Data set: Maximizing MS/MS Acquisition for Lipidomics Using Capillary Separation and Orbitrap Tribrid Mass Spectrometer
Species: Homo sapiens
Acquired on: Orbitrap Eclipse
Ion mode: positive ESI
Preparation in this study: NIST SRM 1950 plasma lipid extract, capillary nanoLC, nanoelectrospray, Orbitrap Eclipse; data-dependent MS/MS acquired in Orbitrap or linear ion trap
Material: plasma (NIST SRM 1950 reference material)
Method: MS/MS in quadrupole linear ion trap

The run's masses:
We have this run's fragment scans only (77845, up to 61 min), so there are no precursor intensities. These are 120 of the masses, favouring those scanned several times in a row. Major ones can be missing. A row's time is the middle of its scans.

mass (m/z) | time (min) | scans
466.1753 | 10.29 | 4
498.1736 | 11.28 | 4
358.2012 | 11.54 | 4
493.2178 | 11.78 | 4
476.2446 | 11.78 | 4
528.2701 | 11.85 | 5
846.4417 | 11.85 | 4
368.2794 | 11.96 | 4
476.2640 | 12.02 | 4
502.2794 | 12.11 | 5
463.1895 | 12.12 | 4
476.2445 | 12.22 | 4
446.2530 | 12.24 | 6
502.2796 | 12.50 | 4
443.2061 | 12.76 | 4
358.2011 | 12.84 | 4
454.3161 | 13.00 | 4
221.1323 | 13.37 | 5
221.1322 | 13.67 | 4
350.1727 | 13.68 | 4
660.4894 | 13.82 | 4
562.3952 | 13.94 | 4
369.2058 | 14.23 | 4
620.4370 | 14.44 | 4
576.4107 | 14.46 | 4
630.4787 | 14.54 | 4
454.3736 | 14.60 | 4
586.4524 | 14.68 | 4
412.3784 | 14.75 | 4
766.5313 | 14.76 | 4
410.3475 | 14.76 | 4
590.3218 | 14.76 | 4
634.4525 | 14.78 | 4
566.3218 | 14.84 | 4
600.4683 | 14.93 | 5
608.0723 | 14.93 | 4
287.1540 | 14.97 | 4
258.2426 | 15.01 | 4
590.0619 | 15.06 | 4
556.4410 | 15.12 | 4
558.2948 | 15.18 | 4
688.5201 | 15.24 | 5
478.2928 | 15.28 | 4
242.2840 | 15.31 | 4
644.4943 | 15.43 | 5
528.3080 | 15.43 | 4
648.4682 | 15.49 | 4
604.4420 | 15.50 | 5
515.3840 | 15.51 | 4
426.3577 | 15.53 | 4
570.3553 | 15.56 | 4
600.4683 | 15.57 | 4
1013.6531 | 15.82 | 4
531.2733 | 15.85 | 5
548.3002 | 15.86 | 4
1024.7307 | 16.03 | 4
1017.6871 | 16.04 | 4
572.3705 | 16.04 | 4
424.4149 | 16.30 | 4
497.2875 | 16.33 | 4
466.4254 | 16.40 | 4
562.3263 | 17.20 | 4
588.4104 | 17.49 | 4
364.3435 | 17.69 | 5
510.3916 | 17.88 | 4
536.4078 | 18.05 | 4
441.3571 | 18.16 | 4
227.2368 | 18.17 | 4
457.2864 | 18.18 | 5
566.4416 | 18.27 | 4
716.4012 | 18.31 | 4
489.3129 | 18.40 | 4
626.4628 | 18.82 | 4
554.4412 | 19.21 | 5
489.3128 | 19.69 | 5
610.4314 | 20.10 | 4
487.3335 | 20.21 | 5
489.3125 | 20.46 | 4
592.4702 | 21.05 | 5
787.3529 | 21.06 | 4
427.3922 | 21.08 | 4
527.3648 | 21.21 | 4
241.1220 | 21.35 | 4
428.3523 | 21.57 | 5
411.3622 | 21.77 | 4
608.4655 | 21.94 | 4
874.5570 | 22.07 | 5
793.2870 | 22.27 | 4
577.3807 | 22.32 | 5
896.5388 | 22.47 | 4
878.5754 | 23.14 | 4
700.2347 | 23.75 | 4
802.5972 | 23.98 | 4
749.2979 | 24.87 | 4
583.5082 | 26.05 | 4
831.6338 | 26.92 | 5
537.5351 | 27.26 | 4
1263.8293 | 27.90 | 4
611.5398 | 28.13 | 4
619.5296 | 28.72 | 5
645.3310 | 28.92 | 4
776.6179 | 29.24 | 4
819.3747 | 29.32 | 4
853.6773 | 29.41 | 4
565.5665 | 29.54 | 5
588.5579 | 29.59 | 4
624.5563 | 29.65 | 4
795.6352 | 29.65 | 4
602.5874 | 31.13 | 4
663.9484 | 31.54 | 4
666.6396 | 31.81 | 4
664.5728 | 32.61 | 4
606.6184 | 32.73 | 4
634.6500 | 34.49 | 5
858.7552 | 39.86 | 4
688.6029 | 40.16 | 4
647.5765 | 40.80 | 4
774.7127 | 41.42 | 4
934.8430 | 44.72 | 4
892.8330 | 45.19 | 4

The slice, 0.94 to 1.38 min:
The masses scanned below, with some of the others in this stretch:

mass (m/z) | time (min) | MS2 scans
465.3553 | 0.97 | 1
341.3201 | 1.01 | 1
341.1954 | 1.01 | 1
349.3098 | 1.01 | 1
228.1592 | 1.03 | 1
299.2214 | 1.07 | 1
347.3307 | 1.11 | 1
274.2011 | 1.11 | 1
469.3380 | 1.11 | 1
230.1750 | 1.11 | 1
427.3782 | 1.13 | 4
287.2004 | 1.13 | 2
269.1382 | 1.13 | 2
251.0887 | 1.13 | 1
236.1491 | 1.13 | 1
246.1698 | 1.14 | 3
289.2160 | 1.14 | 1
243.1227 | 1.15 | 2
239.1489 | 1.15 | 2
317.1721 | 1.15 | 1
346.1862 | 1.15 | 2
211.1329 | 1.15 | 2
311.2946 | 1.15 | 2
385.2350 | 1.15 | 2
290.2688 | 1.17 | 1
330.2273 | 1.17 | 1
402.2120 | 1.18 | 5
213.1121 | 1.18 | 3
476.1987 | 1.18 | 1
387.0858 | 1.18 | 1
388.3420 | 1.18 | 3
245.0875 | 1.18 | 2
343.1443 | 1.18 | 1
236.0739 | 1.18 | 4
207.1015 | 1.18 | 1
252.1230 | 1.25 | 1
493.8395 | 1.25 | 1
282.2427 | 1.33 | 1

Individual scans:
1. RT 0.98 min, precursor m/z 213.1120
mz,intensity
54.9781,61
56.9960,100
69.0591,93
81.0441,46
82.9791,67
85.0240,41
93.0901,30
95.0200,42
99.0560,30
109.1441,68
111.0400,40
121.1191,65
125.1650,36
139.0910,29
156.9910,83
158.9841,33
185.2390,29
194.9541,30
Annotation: Best ion formula, uncertain: C11H17O4+. The call may need more than this one scan. Much of the strong signal is not assigned to this ion.

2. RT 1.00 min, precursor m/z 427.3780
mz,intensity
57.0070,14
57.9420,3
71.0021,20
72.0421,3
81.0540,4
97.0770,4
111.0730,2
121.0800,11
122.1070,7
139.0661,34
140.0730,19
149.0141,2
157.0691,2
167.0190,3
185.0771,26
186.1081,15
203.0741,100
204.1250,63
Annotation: Ion formula C26H51O4+; adduct and structure open. A better scan would help confirm this. Much of the strong signal is not assigned to this ion.

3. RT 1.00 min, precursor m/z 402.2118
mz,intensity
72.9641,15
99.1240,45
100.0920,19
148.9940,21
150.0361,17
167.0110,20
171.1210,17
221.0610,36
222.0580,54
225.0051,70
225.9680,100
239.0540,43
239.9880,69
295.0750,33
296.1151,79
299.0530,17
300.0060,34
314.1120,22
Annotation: Reads as siloxane background ion. A better scan would help confirm this.

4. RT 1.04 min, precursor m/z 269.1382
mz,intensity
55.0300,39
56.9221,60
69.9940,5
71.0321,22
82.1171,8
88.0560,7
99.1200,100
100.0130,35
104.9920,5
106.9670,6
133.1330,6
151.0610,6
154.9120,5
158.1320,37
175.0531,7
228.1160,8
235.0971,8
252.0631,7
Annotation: Best ion formula, uncertain: C14H21O5+. This ion alone may not settle the call. Much of the strong signal is not assigned to this ion.

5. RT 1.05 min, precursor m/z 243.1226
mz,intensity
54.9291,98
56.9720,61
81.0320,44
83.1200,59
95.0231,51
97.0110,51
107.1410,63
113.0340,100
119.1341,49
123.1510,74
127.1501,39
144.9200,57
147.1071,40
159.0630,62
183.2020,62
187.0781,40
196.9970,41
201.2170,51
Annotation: Best ion formula, uncertain: C12H19O5+. This ion alone may not settle the call. Much of the strong signal is not assigned to this ion.

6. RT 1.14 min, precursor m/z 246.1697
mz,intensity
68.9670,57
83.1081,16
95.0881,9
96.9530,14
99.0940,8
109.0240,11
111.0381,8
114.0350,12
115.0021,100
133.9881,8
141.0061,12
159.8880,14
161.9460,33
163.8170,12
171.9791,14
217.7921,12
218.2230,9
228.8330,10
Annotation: Best ion formula, uncertain: C12H24NO4+. A better scan would help confirm this. Much of the strong signal is not assigned to this ion.

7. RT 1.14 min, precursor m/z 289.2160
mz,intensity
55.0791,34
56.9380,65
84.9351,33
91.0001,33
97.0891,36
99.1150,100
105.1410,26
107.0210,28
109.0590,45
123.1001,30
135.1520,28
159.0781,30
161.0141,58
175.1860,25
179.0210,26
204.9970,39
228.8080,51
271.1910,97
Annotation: Best ion formula, uncertain: C19H29O2+. Much of the strong signal is not assigned to this ion.

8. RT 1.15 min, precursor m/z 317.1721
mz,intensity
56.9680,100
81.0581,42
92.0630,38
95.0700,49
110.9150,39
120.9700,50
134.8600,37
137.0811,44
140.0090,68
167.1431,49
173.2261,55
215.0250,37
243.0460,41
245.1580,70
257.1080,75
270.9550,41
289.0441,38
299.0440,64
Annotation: Best ion formula, uncertain: C17H26NaO4+. Much of the strong signal is not assigned to this ion.

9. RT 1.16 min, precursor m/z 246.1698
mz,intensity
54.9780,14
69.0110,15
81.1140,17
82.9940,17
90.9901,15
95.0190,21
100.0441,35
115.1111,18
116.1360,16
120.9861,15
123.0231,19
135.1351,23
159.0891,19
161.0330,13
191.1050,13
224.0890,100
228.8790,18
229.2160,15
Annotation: Best ion formula, uncertain: C12H24NO4+. Much of the strong signal is not assigned to this ion.

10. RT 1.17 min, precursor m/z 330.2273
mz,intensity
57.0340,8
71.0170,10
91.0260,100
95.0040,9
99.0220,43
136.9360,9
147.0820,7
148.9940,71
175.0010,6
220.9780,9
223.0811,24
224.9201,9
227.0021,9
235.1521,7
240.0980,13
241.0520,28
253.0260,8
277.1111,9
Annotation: Best ion formula, uncertain: C17H32NO5+.
Annotated peaks: 57.0340 = C3H5O+

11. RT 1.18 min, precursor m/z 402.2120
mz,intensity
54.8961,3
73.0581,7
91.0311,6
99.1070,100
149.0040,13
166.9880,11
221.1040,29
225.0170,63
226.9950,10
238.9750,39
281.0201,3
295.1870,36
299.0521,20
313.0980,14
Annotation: Reads as siloxane background ion. A better scan would help confirm this.

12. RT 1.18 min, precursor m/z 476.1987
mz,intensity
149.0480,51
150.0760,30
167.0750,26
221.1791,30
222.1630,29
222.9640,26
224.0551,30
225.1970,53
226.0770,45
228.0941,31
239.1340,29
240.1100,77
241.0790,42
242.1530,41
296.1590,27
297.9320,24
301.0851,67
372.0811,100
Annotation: No confident formula. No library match.

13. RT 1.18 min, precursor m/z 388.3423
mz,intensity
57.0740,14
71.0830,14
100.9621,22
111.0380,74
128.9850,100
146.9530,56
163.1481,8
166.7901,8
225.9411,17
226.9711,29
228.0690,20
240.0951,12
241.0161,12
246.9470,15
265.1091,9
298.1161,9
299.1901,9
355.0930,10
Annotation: Best ion formula, uncertain: C22H46NO4+. Much of the strong signal is not assigned to this ion.

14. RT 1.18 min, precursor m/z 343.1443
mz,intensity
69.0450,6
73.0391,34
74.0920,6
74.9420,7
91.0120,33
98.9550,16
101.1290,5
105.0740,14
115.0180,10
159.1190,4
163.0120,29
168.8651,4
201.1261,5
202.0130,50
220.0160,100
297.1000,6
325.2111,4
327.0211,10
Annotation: No confident formula. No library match.

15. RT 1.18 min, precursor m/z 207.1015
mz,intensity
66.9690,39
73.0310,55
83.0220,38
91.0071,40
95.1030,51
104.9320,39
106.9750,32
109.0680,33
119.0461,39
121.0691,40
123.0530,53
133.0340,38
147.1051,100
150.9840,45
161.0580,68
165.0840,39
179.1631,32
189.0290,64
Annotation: Best ion formula, uncertain: C12H15O3+. Much of the strong signal is not assigned to this ion.

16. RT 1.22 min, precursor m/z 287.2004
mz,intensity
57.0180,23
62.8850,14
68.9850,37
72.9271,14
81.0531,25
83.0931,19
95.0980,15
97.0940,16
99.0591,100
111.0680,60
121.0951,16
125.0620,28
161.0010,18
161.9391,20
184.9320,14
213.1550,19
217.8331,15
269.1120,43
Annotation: No confident formula. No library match.

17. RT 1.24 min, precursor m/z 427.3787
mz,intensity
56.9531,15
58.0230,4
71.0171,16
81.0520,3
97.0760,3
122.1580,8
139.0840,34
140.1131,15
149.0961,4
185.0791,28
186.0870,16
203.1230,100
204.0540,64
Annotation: Ion formula C26H51O4+; adduct and structure open. A better scan would help confirm this. Much of the strong signal is not assigned to this ion.

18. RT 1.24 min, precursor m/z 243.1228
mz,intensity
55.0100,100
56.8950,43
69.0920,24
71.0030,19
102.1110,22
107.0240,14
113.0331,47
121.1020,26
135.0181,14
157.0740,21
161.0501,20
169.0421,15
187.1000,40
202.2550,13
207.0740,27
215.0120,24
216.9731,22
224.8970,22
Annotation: Best ion formula, uncertain: C12H19O5+. This ion alone may not settle the call. Much of the strong signal is not assigned to this ion.

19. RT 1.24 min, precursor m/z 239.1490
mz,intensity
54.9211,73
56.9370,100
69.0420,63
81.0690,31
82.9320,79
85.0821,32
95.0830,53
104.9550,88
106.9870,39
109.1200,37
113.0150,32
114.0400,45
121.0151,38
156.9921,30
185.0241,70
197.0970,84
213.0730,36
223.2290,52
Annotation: No confident formula. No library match.

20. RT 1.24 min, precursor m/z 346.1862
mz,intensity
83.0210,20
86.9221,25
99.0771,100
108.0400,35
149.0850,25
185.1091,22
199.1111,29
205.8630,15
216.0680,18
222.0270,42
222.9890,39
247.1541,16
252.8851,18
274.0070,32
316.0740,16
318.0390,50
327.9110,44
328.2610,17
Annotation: No confident formula. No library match.

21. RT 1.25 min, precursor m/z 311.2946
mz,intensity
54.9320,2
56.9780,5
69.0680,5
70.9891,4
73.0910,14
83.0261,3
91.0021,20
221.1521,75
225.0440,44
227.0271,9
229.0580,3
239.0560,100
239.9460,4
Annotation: Best ion formula, uncertain: C20H39O2+. Much of the strong signal is not assigned to this ion.

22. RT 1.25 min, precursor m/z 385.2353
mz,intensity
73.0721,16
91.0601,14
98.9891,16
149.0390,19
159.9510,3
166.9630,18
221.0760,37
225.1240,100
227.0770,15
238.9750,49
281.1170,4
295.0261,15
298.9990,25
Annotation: Best ion formula, uncertain: C22H34NaO4+. This ion alone may not settle the call. Much of the strong signal is not assigned to this ion.

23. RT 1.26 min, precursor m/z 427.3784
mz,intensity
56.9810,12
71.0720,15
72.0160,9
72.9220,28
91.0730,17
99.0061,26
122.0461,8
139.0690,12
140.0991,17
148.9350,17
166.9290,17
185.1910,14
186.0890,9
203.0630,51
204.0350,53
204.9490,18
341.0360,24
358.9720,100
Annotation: Ion formula C26H51O4+; adduct and structure open. A better scan would help confirm this. Much of the strong signal is not assigned to this ion.

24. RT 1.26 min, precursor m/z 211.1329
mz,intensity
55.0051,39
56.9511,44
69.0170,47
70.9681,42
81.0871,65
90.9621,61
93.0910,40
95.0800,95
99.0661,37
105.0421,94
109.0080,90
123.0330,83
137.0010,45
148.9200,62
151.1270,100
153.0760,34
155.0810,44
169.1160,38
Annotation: Best ion formula, uncertain: C12H19O3+. Much of the strong signal is not assigned to this ion.

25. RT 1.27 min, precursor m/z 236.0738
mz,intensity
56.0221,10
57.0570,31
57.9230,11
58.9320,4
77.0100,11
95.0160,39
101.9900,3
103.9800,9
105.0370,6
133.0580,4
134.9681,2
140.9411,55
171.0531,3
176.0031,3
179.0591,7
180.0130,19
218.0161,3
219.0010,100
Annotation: Best ion formula, uncertain: C12H14NO2S+. A better scan would help confirm this. Much of the strong signal is not assigned to this ion.

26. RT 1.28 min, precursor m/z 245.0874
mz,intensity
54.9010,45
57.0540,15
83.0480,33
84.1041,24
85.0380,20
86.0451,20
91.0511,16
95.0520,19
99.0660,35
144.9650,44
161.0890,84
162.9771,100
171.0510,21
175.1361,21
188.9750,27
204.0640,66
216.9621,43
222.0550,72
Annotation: No confident formula. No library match.

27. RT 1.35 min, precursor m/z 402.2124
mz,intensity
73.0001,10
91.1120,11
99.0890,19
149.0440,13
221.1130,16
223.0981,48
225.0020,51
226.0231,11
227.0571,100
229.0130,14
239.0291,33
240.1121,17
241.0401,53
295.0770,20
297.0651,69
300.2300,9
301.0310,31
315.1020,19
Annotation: Reads as siloxane background ion. A better scan would help confirm this.

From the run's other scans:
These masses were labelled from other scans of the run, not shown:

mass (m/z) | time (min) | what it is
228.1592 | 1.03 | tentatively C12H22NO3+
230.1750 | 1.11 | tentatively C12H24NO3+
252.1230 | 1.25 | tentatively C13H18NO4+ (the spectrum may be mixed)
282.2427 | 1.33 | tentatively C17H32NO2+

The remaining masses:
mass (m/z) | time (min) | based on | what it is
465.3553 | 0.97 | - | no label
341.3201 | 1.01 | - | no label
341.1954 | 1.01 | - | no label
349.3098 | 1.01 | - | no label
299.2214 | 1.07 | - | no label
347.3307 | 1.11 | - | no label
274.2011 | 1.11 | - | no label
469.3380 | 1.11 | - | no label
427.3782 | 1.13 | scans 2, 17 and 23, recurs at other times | probably C26H51O4+ (the spectrum may be mixed) (perhaps background, or a peak's tail)
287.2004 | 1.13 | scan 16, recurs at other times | no label (perhaps background, or a peak's tail)
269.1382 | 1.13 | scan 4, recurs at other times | tentatively C14H21O5+ (the spectrum may be mixed) (perhaps background, or a peak's tail)
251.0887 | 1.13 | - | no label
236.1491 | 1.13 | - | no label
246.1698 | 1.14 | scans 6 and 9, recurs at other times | tentatively C12H24NO4+ (the spectrum may be mixed) (perhaps background, or a peak's tail)
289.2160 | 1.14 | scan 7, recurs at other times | tentatively C19H29O2+ (the spectrum may be mixed) (perhaps background, or a peak's tail)
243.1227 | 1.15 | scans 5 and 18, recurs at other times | tentatively C12H19O5+ (the spectrum may be mixed) (perhaps background, or a peak's tail)
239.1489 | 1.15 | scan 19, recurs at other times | no label (perhaps background, or a peak's tail)
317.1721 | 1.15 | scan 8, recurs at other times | tentatively C17H26NaO4+ (the spectrum may be mixed) (perhaps background, or a peak's tail)
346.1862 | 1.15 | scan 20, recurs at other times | no label (perhaps background, or a peak's tail)
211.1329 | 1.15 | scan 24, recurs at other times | tentatively C12H19O3+ (the spectrum may be mixed) (perhaps background, or a peak's tail)
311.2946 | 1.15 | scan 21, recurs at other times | tentatively C20H39O2+ (the spectrum may be mixed) (perhaps background, or a peak's tail)
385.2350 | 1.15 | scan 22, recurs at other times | tentatively C22H34NaO4+ (the spectrum may be mixed) (perhaps background, or a peak's tail)
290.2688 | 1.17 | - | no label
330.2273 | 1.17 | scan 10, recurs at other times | tentatively C17H32NO5+ (perhaps background, or a peak's tail)
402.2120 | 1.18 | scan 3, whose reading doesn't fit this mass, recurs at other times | no label (perhaps background, or a peak's tail)
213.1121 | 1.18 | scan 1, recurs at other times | tentatively C11H17O4+ (the spectrum may be mixed) (perhaps background, or a peak's tail)
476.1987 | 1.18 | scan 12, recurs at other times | no label (perhaps background, or a peak's tail)
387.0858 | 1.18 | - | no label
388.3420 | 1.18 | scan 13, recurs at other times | tentatively C22H46NO4+ (the spectrum may be mixed) (perhaps background, or a peak's tail)
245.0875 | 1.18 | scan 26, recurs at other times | no label (perhaps background, or a peak's tail)
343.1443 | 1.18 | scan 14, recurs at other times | no label (perhaps background, or a peak's tail)
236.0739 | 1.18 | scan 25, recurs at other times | tentatively C12H14NO2S+ (the spectrum may be mixed) (perhaps background, or a peak's tail)
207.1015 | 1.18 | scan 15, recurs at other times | tentatively C12H15O3+ (the spectrum may be mixed) (perhaps background, or a peak's tail)
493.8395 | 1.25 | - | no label